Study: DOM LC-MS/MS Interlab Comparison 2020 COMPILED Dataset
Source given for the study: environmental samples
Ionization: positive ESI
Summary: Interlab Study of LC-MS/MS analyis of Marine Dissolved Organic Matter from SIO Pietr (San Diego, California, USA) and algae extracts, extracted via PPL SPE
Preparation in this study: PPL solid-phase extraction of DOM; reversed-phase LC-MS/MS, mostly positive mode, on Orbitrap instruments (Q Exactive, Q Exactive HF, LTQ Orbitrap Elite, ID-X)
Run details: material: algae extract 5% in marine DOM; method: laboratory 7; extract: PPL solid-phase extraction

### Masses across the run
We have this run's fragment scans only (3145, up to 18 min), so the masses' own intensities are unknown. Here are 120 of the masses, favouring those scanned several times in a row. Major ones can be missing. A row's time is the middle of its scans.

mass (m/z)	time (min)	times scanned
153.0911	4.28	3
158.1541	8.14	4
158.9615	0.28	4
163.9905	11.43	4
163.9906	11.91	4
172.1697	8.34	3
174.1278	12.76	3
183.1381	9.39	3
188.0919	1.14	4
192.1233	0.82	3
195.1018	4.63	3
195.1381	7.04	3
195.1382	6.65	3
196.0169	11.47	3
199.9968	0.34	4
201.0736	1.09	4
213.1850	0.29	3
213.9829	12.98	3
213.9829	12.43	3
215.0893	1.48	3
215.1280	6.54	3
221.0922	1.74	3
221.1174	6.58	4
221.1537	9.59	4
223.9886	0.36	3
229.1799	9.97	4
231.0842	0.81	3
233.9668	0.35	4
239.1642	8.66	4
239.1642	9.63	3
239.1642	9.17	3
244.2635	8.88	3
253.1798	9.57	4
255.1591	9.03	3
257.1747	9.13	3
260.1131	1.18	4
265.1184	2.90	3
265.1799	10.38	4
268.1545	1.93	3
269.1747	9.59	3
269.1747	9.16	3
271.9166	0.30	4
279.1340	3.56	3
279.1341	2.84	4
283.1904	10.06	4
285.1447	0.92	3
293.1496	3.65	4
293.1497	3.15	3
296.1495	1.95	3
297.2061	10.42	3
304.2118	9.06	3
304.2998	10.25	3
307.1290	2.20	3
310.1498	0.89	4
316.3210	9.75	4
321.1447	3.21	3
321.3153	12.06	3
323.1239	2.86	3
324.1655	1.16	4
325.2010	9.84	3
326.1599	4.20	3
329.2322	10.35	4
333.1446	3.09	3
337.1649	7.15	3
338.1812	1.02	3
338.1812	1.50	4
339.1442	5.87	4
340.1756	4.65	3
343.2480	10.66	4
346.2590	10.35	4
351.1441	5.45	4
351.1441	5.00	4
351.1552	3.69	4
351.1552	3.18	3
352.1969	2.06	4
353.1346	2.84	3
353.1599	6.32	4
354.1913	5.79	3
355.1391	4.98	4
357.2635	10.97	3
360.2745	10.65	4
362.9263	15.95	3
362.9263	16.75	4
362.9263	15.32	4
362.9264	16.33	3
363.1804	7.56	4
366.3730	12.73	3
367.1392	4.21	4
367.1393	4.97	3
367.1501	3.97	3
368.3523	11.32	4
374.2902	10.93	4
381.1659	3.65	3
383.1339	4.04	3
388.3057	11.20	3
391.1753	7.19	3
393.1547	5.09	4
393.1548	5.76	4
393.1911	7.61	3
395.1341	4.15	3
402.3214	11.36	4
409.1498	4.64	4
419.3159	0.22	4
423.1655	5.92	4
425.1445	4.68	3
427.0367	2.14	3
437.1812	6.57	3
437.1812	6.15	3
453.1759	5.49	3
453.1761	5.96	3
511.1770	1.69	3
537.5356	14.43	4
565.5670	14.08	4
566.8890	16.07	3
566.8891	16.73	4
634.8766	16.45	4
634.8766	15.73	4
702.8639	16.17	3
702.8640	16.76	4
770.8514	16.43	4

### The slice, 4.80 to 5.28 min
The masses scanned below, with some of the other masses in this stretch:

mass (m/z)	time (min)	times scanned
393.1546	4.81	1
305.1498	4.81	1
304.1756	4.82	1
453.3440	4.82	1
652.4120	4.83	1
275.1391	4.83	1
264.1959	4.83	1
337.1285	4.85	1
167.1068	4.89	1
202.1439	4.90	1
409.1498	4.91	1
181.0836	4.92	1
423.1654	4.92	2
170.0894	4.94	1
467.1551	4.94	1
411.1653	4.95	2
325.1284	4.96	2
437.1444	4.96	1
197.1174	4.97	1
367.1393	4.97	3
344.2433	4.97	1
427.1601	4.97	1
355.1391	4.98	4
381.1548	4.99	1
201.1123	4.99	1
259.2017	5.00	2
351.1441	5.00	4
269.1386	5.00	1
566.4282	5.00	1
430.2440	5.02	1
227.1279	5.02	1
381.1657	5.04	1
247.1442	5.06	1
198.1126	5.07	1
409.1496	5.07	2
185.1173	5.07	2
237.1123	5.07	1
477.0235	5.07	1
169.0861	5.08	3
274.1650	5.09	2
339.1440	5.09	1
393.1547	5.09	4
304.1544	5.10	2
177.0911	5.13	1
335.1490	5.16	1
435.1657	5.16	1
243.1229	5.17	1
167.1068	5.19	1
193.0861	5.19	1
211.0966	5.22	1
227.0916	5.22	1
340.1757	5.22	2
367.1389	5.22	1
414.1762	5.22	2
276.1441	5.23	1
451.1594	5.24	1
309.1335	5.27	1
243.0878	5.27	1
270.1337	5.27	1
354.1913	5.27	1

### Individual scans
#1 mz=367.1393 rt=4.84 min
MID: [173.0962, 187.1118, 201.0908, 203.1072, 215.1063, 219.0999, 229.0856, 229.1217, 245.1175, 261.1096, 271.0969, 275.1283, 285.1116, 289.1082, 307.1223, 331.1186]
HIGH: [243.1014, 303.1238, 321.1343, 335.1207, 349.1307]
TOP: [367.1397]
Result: C18H23O8+; most likely C18H22O8 as [M+H]+. No structure assigned. Estimated probability 0.94.
Fragment ions:
- 367.1397: C18H23O8+ (precursor)
- 331.1186: C18H19O6+ (2 H2O lost)
- 321.1343: C17H21O6+ (CH2O2 lost)
- 303.1238: C17H19O5+ (CH2O2 + H2O lost)
- 289.1082: C16H17O5+ (C2H6O3 lost)
- 275.1283: C16H19O4+ (C2H4O4 lost)
- 271.0969: C16H15O4+
- 245.1175: C15H17O3+
- 243.1014: C15H15O3+
- 203.1072: C13H15O2+
- 201.0908: C13H13O2+
- 187.1118: C13H15O+
- 173.0962: C12H13O+

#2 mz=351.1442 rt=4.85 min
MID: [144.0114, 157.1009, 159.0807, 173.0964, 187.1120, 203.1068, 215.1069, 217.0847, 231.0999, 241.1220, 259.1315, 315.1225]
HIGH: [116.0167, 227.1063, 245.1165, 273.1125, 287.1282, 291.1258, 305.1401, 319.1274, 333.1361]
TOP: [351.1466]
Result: C18H23O7+; most likely C18H22O7 as [M+H]+. No structure assigned.

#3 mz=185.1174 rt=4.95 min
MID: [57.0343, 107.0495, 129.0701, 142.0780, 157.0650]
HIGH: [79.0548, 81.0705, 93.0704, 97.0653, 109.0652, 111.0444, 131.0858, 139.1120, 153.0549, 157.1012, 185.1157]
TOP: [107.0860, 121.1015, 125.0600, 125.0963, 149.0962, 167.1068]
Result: Ion formula C10H17O3+; adduct and structure open. Estimated probability 1.00.
Fragment ions:
- 185.1157: C10H17O3+ (precursor)
- 167.1068: C10H15O2+ (H2O lost)
- 149.0962: C10H13O+ (2 H2O lost)
- 139.1120: C9H15O+ (CH2O2 lost)
- 131.0858: C10H11+ (3 H2O lost)
- 125.0963: C8H13O+ (C2H4O2 lost)
- 125.0600: C7H9O2+ (C3H8O lost)
- 121.1015: C9H13+ (CH2O2 + H2O lost)
- 111.0444: C6H7O2+ (C4H10O lost)
- 109.0652: C7H9O+ (C3H8O2 lost)
- 107.0860: C8H11+ (C2H6O3 lost)
- 107.0495: C7H7O+
- 97.0653: C6H9O+ (C4H8O2 lost)
- 93.0704: C7H9+ (C3H8O3 lost)
- 81.0705: C6H9+
- 79.0548: C6H7+
- 57.0343: C3H5O+

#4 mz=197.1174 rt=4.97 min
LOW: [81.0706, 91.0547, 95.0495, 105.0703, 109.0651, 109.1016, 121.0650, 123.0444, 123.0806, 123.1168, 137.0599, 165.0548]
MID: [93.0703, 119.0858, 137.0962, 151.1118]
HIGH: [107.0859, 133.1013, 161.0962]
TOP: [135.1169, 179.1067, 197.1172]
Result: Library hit: Loliolide; C11H16O3; [M+H]+; CC1(C)CC(O)CC2(C)OC(=O)C=C12. Stereochemistry is not determined. Class: Organoheterocyclic compounds / Benzofurans.
Fragment ions:
- 197.1172: C11H17O3+ (precursor)
- 179.1067: C11H15O2+ (H2O lost)
- 161.0962: C11H13O+ (2 H2O lost)
- 151.1118: C10H15O+ (CH2O2 lost)
- 137.0962: C9H13O+ (C2H4O2 lost)
- 137.0599: C8H9O2+ (C3H8O lost)
- 135.1169: C10H15+ (CH2O3 lost)
- 133.1013: C10H13+ (CH2O2 + H2O lost)
- 123.1168: C9H15+ (C2H2O3 lost)
- 123.0806: C8H11O+ (C3H6O2 lost)
- 123.0444: C7H7O2+ (C4H10O lost)
- 121.0650: C8H9O+ (C3H8O2 lost)
- 119.0858: C9H11+ (C2H6O3 lost)
- 109.1016: C8H13+ (C3H4O3 lost)
- 109.0651: C7H9O+ (C4H8O2 lost)
- 107.0859: C8H11+ (C3H6O3 lost)
- 105.0703: C8H9+ (C3H8O3 lost)
- 95.0495: C6H7O+
- 93.0703: C7H9+
- 91.0547: C7H7+
- 81.0706: C6H9+

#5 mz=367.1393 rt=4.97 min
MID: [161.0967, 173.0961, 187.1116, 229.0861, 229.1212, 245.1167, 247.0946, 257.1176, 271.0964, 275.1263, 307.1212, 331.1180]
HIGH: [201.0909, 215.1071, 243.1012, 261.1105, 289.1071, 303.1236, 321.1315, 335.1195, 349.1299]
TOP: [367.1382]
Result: C18H23O8+; most likely C18H22O8 as [M+H]+. No structure assigned. Estimated probability 0.94.
Fragment ions:
- 367.1382: C18H23O8+ (precursor)
- 349.1299: C18H21O7+ (H2O lost)
- 331.1180: C18H19O6+ (2 H2O lost)
- 303.1236: C17H19O5+ (CH2O2 + H2O lost)
- 289.1071: C16H17O5+ (C2H6O3 lost)
- 271.0964: C16H15O4+
- 257.1176: C16H17O3+
- 229.0861: C14H13O3+
- 215.1071: C14H15O2+
- 201.0909: C13H13O2+
- 187.1116: C13H15O+
- 173.0961: C12H13O+
- 161.0967: C11H13O+

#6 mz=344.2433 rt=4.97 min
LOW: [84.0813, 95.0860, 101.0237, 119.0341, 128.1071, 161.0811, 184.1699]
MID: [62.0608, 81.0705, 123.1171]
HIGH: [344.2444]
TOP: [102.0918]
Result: C18H34NO5+; most likely C18H33NO5 as [M+H]+. No structure assigned. Estimated probability 0.98. Likely class: Fatty Acyls.
Fragment ions:
- 344.2444: C18H34NO5+ (precursor)
- 123.1171: C9H15+
- 102.0918: C5H12NO+
- 101.0237: C4H5O3+
- 81.0705: C6H9+
- 62.0608: C2H8NO+
Candidates for C18H33NO5 [M+H]+, with the chance of each:
- CCCOC(=O)CCC(=O)OC1CC(C)(C)N(CCO)C(C)(C)C1 (in silico) (0.07)
- CC(C)OC(=O)CCC(=O)OC1CC(C)(C)N(CCO)C(C)(C)C1 (in silico) (0.04)
- something else (0.89)

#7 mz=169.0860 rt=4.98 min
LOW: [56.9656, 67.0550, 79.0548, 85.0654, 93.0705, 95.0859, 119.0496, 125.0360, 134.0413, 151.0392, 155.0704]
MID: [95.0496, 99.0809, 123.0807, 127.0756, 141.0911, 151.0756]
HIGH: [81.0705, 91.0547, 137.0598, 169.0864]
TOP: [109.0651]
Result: Ion formula C9H13O3+; adduct and structure open. Estimated probability 1.00.
Fragment ions:
- 169.0864: C9H13O3+ (precursor)
- 151.0756: C9H11O2+ (H2O lost)
- 141.0911: C8H13O2+ (CO lost)
- 137.0598: C8H9O2+ (CH4O lost)
- 127.0756: C7H11O2+ (C2H2O lost)
- 123.0807: C8H11O+ (CH2O2 lost)
- 109.0651: C7H9O+ (C2H4O2 lost)
- 99.0809: C6H11O+ (C3H2O2 lost)
- 95.0496: C6H7O+ (C3H6O2 lost)
- 91.0547: C7H7+ (C2H6O3 lost)
- 81.0705: C6H9+ (C3H4O3 lost)

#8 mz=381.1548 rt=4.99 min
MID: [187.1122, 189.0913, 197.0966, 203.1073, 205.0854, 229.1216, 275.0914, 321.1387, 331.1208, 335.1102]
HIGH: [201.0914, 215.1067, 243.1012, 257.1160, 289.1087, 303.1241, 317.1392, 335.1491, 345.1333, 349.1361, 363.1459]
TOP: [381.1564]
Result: C19H25O8+; most likely C19H24O8 as [M+H]+. No structure assigned. Estimated probability 0.94.
Fragment ions:
- 381.1564: C19H25O8+ (precursor)
- 363.1459: C19H23O7+ (H2O lost)
- 335.1491: C18H23O6+ (CH2O2 lost)
- 317.1392: C18H21O5+ (CH2O2 + H2O lost)
- 303.1241: C17H19O5+ (C2H6O3 lost)
- 289.1087: C16H17O5+ (C3H8O3 lost)
- 275.0914: C15H15O5+
- 215.1067: C14H15O2+
- 203.1073: C13H15O2+
- 201.0914: C13H13O2+
- 197.0966: C14H13O+
- 189.0913: C12H13O2+
- 187.1122: C13H15O+

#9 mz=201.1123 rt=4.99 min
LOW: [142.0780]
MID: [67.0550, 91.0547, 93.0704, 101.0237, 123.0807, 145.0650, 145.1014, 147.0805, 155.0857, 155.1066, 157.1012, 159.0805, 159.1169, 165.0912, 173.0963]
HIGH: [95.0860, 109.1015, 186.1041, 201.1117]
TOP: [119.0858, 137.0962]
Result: C10H17O4+; most likely C10H16O4 as [M+H]+. No structure assigned. Estimated probability 0.97.
Fragment ions:
- 201.1117: C10H17O4+ (precursor)
- 165.0912: C10H13O2+ (2 H2O lost)
- 155.1066: C9H15O2+ (CH2O2 lost)
- 147.0805: C10H11O+ (3 H2O lost)
- 137.0962: C9H13O+ (CH2O2 + H2O lost)
- 123.0807: C8H11O+ (C2H6O3 lost)
- 119.0858: C9H11+
- 109.1015: C8H13+ (C2H4O4 lost)
- 101.0237: C4H5O3+
- 95.0860: C7H11+
- 93.0704: C7H9+
- 91.0547: C7H7+
- 67.0550: C5H7+

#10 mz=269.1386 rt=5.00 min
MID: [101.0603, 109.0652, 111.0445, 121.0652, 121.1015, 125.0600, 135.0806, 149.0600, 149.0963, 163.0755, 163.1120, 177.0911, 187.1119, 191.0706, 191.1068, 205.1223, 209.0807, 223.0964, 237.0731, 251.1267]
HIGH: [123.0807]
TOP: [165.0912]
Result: Ion formula C14H21O5+; adduct and structure open. Estimated probability 1.00.
Fragment ions:
- 223.0964: C12H15O4+ (C2H6O lost)
- 209.0807: C11H13O4+ (C3H8O lost)
- 205.1223: C13H17O2+ (CH2O2 + H2O lost)
- 191.1068: C12H15O2+ (C2H6O3 lost)
- 191.0706: C11H11O3+
- 187.1119: C13H15O+
- 177.0911: C11H13O2+ (C3H8O3 lost)
- 165.0912: C10H13O2+
- 163.1120: C11H15O+
- 163.0755: C10H11O2+
- 149.0963: C10H13O+
- 149.0600: C9H9O2+
- 135.0806: C9H11O+
- 125.0600: C7H9O2+
- 123.0807: C8H11O+
- 121.1015: C9H13+
- 121.0652: C8H9O+
- 111.0445: C6H7O2+
- 109.0652: C7H9O+
- 101.0603: C5H9O2+

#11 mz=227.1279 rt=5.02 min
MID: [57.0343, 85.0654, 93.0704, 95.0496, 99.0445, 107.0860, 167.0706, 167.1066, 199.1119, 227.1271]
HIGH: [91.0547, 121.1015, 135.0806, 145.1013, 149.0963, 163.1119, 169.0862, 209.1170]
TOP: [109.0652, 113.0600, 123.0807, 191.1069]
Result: C12H19O4+; most likely C12H18O4 as [M+H]+. No structure assigned. Estimated probability 0.94.
Fragment ions:
- 227.1271: C12H19O4+ (precursor)
- 209.1170: C12H17O3+ (H2O lost)
- 191.1069: C12H15O2+ (2 H2O lost)
- 169.0862: C9H13O3+ (C3H6O lost)
- 167.1066: C10H15O2+ (C2H4O2 lost)
- 167.0706: C9H11O3+ (C3H8O lost)
- 163.1119: C11H15O+ (CH2O2 + H2O lost)
- 149.0963: C10H13O+ (C2H6O3 lost)
- 145.1013: C11H13+
- 135.0806: C9H11O+ (C3H8O3 lost)
- 123.0807: C8H11O+
- 121.1015: C9H13+
- 113.0600: C6H9O2+
- 109.0652: C7H9O+
- 107.0860: C8H11+
- 99.0445: C5H7O2+
- 95.0496: C6H7O+
- 93.0704: C7H9+
- 91.0547: C7H7+
- 85.0654: C5H9O+
- 57.0343: C3H5O+

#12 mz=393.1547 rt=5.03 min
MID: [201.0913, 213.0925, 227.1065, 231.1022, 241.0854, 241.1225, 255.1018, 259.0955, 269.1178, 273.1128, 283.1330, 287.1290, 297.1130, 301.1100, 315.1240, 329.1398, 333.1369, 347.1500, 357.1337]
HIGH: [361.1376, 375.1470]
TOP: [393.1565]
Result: Tentative composition C20H25O8+. Estimated probability 0.58.
Fragment ions:
- 393.1565: C20H25O8+ (precursor)
- 357.1337: C20H21O6+ (2 H2O lost)
- 347.1500: C19H23O6+ (CH2O2 lost)
- 329.1398: C19H21O5+ (CH2O2 + H2O lost)
- 315.1240: C18H19O5+ (C2H6O3 lost)
- 297.1130: C18H17O4+
- 287.1290: C17H19O4+
- 283.1330: C18H19O3+
- 273.1128: C16H17O4+
- 269.1178: C17H17O3+
- 255.1018: C16H15O3+
- 241.1225: C16H17O2+
- 231.1022: C14H15O3+
- 227.1065: C15H15O2+
- 213.0925: C14H13O2+
- 201.0913: C13H13O2+

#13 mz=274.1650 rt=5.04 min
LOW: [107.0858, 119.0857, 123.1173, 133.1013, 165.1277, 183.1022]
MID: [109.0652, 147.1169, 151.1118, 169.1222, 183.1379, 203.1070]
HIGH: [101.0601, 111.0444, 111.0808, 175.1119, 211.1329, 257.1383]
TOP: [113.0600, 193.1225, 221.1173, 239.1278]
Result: Ion formula C13H24NO5+; adduct and structure open. Estimated probability 1.00.
Fragment ions:
- 257.1383: C13H21O5+ (NH3 lost)
- 239.1278: C13H19O4+ (H2O + NH3 lost)
- 221.1173: C13H17O3+ (2 H2O + NH3 lost)
- 211.1329: C12H19O3+ (CH5NO2 lost)
- 203.1070: C13H15O2+
- 193.1225: C12H17O2+
- 183.1379: C11H19O2+ (C2H5NO3 lost)
- 183.1022: C10H15O3+ (C3H9NO2 lost)
- 175.1119: C12H15O+
- 169.1222: C10H17O2+
- 165.1277: C11H17O+
- 151.1118: C10H15O+
- 147.1169: C11H15+
- 113.0600: C6H9O2+
- 111.0808: C7H11O+
- 111.0444: C6H7O2+
- 109.0652: C7H9O+
- 101.0601: C5H9O2+

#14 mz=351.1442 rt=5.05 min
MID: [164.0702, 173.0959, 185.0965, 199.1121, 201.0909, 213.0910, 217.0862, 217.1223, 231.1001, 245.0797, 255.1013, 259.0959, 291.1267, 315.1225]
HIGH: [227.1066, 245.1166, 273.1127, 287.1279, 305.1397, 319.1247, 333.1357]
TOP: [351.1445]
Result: C18H23O7+; most likely C18H22O7 as [M+H]+. No structure assigned. Estimated probability 0.95.
Fragment ions:
- 351.1445: C18H23O7+ (precursor)
- 305.1397: C17H21O5+ (CH2O2 lost)
- 287.1279: C17H19O4+ (CH2O2 + H2O lost)
- 273.1127: C16H17O4+ (C2H6O3 lost)
- 227.1066: C15H15O2+
- 217.1223: C14H17O2+
- 217.0862: C13H13O3+
- 213.0910: C14H13O2+
- 201.0909: C13H13O2+
- 199.1121: C14H15O+
- 185.0965: C13H13O+
- 173.0959: C12H13O+

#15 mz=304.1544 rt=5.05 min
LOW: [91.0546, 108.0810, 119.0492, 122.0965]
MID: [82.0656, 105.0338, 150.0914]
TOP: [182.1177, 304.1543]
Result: Neutral formula C17H21NO4 ([M+H]+); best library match Cocaine, SMILES c1cccc(C(=O)OC2CC3CCC(C2C(=O)OC)N3C)c1. Belongs to Benzenoids / Benzene and substituted derivatives.
Fragment ions:
- 304.1543: C17H22NO4+ (precursor)
- 182.1177: C10H16NO2+ (*C1CC2CCC(C1C(=O)OC)N2C)
- 150.0914: C9H12NO+
- 122.0965: C8H12N+
- 119.0492: C8H7O+
- 108.0810: C7H10N+
- 105.0338: C7H5O+ benzoyl
- 91.0546: C7H7+
- 82.0656: C5H8N+

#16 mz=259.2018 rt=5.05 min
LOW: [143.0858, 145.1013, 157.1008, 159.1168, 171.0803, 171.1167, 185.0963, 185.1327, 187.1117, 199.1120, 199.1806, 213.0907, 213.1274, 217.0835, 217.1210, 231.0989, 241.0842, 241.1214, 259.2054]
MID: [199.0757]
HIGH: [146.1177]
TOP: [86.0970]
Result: [M+H]+ of C13H26N2O3; a weak lead is Leu-leu-ome, COC(=O)C(CC(C)C)NC(=O)C(N)CC(C)C or something close to it. Estimated probability 0.58. Likely class: Carboxylic acids and derivatives.
Fragment ions:
- 259.2054: C13H27N2O3+ (precursor)
- 146.1177: C7H16NO2+
- 86.0970: C5H12N+

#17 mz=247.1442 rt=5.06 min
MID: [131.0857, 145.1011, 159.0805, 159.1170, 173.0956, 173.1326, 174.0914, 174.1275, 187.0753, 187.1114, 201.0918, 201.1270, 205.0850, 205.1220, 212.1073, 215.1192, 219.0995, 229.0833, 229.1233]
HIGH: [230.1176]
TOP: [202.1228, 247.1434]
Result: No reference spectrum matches. Candidate ion formulas, none certain: C14H19N2O2+ 0.94. If right, neutral C14H18N2O2, [M+H]+. If C14H19N2O2+: fragments: 230.1176 C14H16NO2+, 215.1192 C13H15N2O+, 212.1073 C14H14NO+, 205.1220 C13H17O2+, 202.1228 C13H16NO+, 201.0918 C13H13O2+, 187.1114 C13H15O+, 187.0753 C12H11O2+, 174.1275 C12H16N+, 174.0914 C11H12NO+, 173.1326 C13H17+, 159.1170 C12H15+, 159.0805 C11H11O+, 145.1011 C11H13+, 131.0857 C10H11+. Neutral losses: NH3 to 230.1176, CH4O to 215.1192, CH3NO to 202.1228.

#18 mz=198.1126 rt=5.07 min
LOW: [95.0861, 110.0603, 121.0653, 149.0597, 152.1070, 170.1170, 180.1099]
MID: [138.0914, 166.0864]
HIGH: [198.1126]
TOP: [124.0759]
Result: C10H16NO3+; most likely C10H15NO3 as [M+H]+. No structure assigned. Estimated probability 0.73.
Fragment ions:
- 198.1126: C10H16NO3+ (precursor)
- 166.0864: C9H12NO2+ (CH4O lost)
- 138.0914: C8H12NO+ (C2H4O2 lost)
- 124.0759: C7H10NO+ (C3H6O2 lost)

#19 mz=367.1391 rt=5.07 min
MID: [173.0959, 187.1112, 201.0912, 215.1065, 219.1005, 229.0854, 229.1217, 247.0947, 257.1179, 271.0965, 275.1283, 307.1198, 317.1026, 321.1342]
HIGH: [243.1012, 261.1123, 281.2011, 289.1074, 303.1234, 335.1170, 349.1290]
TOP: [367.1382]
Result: C18H23O8+; most likely C18H22O8 as [M+H]+. No structure assigned. Estimated probability 0.89.
Fragment ions:
- 367.1382: C18H23O8+ (precursor)
- 349.1290: C18H21O7+ (H2O lost)
- 321.1342: C17H21O6+ (CH2O2 lost)
- 317.1026: C17H17O6+
- 303.1234: C17H19O5+ (CH2O2 + H2O lost)
- 289.1074: C16H17O5+ (C2H6O3 lost)
- 275.1283: C16H19O4+ (C2H4O4 lost)
- 271.0965: C16H15O4+
- 261.1123: C15H17O4+
- 257.1179: C16H17O3+
- 215.1065: C14H15O2+
- 201.0912: C13H13O2+
- 173.0959: C12H13O+

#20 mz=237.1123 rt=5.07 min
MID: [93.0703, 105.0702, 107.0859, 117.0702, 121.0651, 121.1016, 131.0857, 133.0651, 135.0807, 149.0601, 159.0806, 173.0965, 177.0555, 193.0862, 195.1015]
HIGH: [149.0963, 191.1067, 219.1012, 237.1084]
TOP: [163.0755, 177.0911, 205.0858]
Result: Ion formula C13H17O4+; adduct and structure open. Estimated probability 1.00.
Fragment ions:
- 205.0858: C12H13O3+ (CH4O lost)
- 195.1015: C11H15O3+ (C2H2O lost)
- 193.0862: C11H13O3+ (C2H4O lost)
- 191.1067: C12H15O2+ (CH2O2 lost)
- 177.0911: C11H13O2+ (C2H4O2 lost)
- 177.0555: C10H9O3+ (C3H8O lost)
- 173.0965: C12H13O+ (CH2O2 + H2O lost)
- 163.0755: C10H11O2+ (C3H6O2 lost)
- 159.0806: C11H11O+ (C2H6O3 lost)
- 149.0963: C10H13O+ (C3H4O3 lost)
- 149.0601: C9H9O2+ (C4H8O2 lost)
- 135.0807: C9H11O+
- 133.0651: C9H9O+
- 131.0857: C10H11+
- 121.1016: C9H13+
- 121.0651: C8H9O+
- 117.0702: C9H9+
- 107.0859: C8H11+
- 105.0702: C8H9+
- 93.0703: C7H9+

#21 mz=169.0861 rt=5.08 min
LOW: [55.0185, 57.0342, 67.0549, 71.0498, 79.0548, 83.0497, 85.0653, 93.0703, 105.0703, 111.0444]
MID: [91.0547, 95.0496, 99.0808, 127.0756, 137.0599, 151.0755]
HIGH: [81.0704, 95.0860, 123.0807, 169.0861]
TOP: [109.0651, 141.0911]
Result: Ion formula C9H13O3+; adduct and structure open. Estimated probability 1.00.
Fragment ions:
- 169.0861: C9H13O3+ (precursor)
- 151.0755: C9H11O2+ (H2O lost)
- 141.0911: C8H13O2+ (CO lost)
- 137.0599: C8H9O2+ (CH4O lost)
- 127.0756: C7H11O2+ (C2H2O lost)
- 123.0807: C8H11O+ (CH2O2 lost)
- 109.0651: C7H9O+ (C2H4O2 lost)
- 99.0808: C6H11O+ (C3H2O2 lost)
- 95.0860: C7H11+ (C2H2O3 lost)
- 95.0496: C6H7O+ (C3H6O2 lost)
- 91.0547: C7H7+ (C2H6O3 lost)
- 83.0497: C5H7O+ (C4H6O2 lost)
- 81.0704: C6H9+ (C3H4O3 lost)

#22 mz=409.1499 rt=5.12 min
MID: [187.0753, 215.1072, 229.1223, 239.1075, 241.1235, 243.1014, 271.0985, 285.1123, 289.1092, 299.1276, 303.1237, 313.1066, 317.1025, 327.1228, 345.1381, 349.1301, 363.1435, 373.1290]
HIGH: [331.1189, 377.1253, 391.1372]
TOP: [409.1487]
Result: C20H25O9+; most likely C20H24O9 as [M+H]+. No structure assigned. Estimated probability 0.90.
Fragment ions:
- 409.1487: C20H25O9+ (precursor)
- 377.1253: C19H21O8+ (CH4O lost)
- 373.1290: C20H21O7+ (2 H2O lost)
- 349.1301: C18H21O7+ (C2H4O2 lost)
- 331.1189: C18H19O6+ (C2H6O3 lost)
- 327.1228: C19H19O5+
- 317.1025: C17H17O6+ (C3H8O3 lost)
- 303.1237: C17H19O5+
- 285.1123: C17H17O4+
- 243.1014: C15H15O3+
- 241.1235: C16H17O2+
- 239.1075: C16H15O2+
- 229.1223: C15H17O2+
- 215.1072: C14H15O2+
- 187.0753: C12H11O2+
Candidates for C20H24O9 [M+H]+, with the chance of each:
- CC1C(=O)OC2C(O)C34C5CC(C(C)(C)C)C36CC(=O)OC6OC4(C(=O)O5)C12O (0.12)
- COC(=O)C(C)C1OC(=O)C=C2C1C(O)C1OC(=O)C3(C)C(O)C4OC4C2(C)C13 (in silico) (0.11)
- C=C(C(=O)OC)C1CC(=O)CC2OC3C(CC(C)(O)CC2=O)OC(=O)C32OC2C1 (0.04)
- something else (0.73)

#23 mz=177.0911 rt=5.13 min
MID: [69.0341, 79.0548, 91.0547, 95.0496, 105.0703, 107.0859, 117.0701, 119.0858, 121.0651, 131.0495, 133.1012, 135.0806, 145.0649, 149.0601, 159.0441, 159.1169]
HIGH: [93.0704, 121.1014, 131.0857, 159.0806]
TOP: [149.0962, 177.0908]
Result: Ion formula C11H13O2+; adduct and structure open. Estimated probability 1.00.
Fragment ions:
- 177.0908: C11H13O2+ (precursor)
- 159.0806: C11H11O+ (H2O lost)
- 149.0962: C10H13O+ (CO lost)
- 149.0601: C9H9O2+ (C2H4 lost)
- 145.0649: C10H9O+ (CH4O lost)
- 135.0806: C9H11O+ (C2H2O lost)
- 133.1012: C10H13+ (CO2 lost)
- 131.0857: C10H11+ (CH2O2 lost)
- 131.0495: C9H7O+ (C2H6O lost)
- 121.1014: C9H13+ (C2O2 lost)
- 121.0651: C8H9O+ (C3H4O lost)
- 119.0858: C9H11+ (C2H2O2 lost)
- 117.0701: C9H9+ (C2H4O2 lost)
- 107.0859: C8H11+ (C3H2O2 lost)
- 105.0703: C8H9+ (C3H4O2 lost)
- 95.0496: C6H7O+ (C5H6O lost)
- 93.0704: C7H9+ (C4H4O2 lost)
- 91.0547: C7H7+ (C4H6O2 lost)
- 79.0548: C6H7+ (C5H6O2 lost)
- 69.0341: C4H5O+

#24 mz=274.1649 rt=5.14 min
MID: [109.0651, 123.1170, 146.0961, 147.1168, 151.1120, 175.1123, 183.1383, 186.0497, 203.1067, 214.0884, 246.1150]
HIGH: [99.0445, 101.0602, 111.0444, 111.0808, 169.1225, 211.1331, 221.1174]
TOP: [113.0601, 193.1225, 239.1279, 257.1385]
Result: Ion formula C13H24NO5+; adduct and structure open. Estimated probability 1.00.
Fragment ions:
- 257.1385: C13H21O5+ (NH3 lost)
- 239.1279: C13H19O4+ (H2O + NH3 lost)
- 221.1174: C13H17O3+ (2 H2O + NH3 lost)
- 211.1331: C12H19O3+ (CH5NO2 lost)
- 203.1067: C13H15O2+
- 193.1225: C12H17O2+
- 183.1383: C11H19O2+ (C2H5NO3 lost)
- 175.1123: C12H15O+
- 169.1225: C10H17O2+
- 151.1120: C10H15O+
- 147.1168: C11H15+
- 123.1170: C9H15+
- 113.0601: C6H9O2+
- 111.0808: C7H11O+
- 111.0444: C6H7O2+
- 109.0651: C7H9O+
- 101.0602: C5H9O2+
- 99.0445: C5H7O2+

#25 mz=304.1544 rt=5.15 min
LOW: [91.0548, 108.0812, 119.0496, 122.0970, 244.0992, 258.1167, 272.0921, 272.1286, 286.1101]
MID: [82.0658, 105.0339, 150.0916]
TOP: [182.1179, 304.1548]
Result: Cocaine, C17H21NO4, [M+H]+, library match (level 2). SMILES COC(=O)C1C(OC(=O)c2ccccc2)CC2CCC1N2C. Class: Benzene and substituted derivatives.
Fragment ions:
- 304.1548: C17H22NO4+ (precursor)
- 272.1286: C16H18NO3+ (CH4O lost)
- 182.1179: C10H16NO2+ (*C1CC2CCC(C1C(=O)OC)N2C)
- 150.0916: C9H12NO+
- 122.0970: C8H12N+
- 119.0496: C8H7O+
- 108.0812: C7H10N+
- 105.0339: C7H5O+ benzoyl
- 91.0548: C7H7+
- 82.0658: C5H8N+

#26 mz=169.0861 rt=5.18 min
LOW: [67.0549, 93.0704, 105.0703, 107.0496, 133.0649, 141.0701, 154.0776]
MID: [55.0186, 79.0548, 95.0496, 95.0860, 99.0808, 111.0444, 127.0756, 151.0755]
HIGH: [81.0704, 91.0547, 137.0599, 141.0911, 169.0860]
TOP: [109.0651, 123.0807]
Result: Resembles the [M+H-H2O]+ spectrum of Vanylglycol (COc1cc(C(O)CO)ccc1O, m/z 167.0703); the precursor differs by +H2. That gives C9H13O3+. Treat the relationship as a lead only.
Fragment ions:
- 169.0860: C9H13O3+ (precursor)
- 151.0755: C9H11O2+ (H2O lost)
- 141.0911: C8H13O2+ (CO lost)
- 137.0599: C8H9O2+ (CH4O lost)
- 127.0756: C7H11O2+ (C2H2O lost)
- 123.0807: C8H11O+ (CH2O2 lost)
- 111.0444: C6H7O2+ (C3H6O lost)
- 109.0651: C7H9O+ (C2H4O2 lost)
- 107.0496: C7H7O+ (C2H6O2 lost)
- 99.0808: C6H11O+ (C3H2O2 lost)
- 95.0860: C7H11+ (C2H2O3 lost)
- 95.0496: C6H7O+ (C3H6O2 lost)
- 93.0704: C7H9+ (C2H4O3 lost)
- 91.0547: C7H7+ (C2H6O3 lost)
- 81.0704: C6H9+ (C3H4O3 lost)
- 79.0548: C6H7+ (C3H6O3 lost)

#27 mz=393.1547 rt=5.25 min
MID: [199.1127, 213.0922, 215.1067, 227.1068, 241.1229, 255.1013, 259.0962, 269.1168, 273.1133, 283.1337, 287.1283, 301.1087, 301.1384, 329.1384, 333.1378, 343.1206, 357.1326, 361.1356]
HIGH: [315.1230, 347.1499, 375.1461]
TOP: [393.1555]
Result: Ion formula C20H25O8+; adduct and structure open. Estimated probability 1.00.
Fragment ions:
- 393.1555: C20H25O8+ (precursor)
- 375.1461: C20H23O7+ (H2O lost)
- 347.1499: C19H23O6+ (CH2O2 lost)
- 329.1384: C19H21O5+ (CH2O2 + H2O lost)
- 315.1230: C18H19O5+ (C2H6O3 lost)
- 301.1087: C17H17O5+ (C3H8O3 lost)
- 287.1283: C17H19O4+
- 283.1337: C18H19O3+
- 273.1133: C16H17O4+
- 241.1229: C16H17O2+
- 227.1068: C15H15O2+
- 215.1067: C14H15O2+
- 213.0922: C14H13O2+
- 199.1127: C14H15O+

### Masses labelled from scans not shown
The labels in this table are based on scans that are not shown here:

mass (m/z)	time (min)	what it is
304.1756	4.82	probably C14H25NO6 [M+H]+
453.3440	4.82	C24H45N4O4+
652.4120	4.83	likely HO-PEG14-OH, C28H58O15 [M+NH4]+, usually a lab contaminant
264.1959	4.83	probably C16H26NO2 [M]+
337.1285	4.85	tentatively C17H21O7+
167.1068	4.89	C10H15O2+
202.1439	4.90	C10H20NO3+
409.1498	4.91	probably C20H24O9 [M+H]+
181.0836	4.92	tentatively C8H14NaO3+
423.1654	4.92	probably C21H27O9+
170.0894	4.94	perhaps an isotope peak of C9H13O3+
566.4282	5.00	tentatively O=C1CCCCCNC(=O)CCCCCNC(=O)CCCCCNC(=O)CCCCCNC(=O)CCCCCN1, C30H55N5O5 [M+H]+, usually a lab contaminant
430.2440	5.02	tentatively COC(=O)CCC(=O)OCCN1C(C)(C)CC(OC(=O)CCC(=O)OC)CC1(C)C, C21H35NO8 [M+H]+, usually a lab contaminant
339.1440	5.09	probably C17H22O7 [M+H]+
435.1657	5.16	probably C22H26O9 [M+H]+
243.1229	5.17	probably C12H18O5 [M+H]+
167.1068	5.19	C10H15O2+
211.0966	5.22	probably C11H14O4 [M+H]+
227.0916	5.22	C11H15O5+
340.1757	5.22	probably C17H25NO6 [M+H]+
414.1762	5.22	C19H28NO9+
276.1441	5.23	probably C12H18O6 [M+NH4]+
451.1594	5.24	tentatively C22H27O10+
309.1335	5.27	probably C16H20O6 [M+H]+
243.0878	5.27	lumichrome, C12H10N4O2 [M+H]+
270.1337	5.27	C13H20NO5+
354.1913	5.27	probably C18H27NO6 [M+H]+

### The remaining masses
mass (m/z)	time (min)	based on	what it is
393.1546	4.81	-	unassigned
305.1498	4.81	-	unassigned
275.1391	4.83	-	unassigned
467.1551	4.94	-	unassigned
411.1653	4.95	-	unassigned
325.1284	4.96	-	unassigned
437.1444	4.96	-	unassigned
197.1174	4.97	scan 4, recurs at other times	putatively Loliolide, C11H16O3 [M+H]+ (perhaps background, or a peak's tail)
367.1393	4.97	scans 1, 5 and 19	probably C18H22O8 [M+H]+
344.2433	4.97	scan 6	probably C18H33NO5 [M+H]+
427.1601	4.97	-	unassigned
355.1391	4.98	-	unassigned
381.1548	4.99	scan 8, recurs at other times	probably C19H24O8 [M+H]+ (perhaps background, or a peak's tail)
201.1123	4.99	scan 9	probably C10H16O4 [M+H]+
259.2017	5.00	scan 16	tentatively Leu-leu-ome or an isomer, C13H26N2O3 [M+H]+
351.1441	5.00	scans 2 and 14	probably C18H22O7 [M+H]+
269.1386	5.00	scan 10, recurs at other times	C14H21O5+ (perhaps background, or a peak's tail)
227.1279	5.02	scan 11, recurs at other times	probably C12H18O4 [M+H]+ (perhaps background, or a peak's tail)
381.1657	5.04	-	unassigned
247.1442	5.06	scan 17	unassigned
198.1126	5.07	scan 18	probably C10H15NO3 [M+H]+
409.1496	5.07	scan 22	probably C20H24O9 [M+H]+
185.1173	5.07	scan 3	C10H17O3+
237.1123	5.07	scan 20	C13H17O4+
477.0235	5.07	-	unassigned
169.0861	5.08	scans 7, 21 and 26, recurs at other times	C9H13O3+ (perhaps background, or a peak's tail)
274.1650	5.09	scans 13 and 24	C13H24NO5+
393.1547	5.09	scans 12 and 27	tentatively C20H25O8+
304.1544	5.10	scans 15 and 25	putatively Cocaine, C17H21NO4 [M+H]+
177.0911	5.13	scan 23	C11H13O2+
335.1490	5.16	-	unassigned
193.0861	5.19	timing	probably [M+H-H2O]+ of the molecule that gives 211.0966 (C11H14O4)
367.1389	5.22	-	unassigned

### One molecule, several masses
- At 5.22 min, 2 masses probably come from one molecule, C11H14O4: 211.0966 [M+H]+ and 193.0861 [M+H-H2O]+.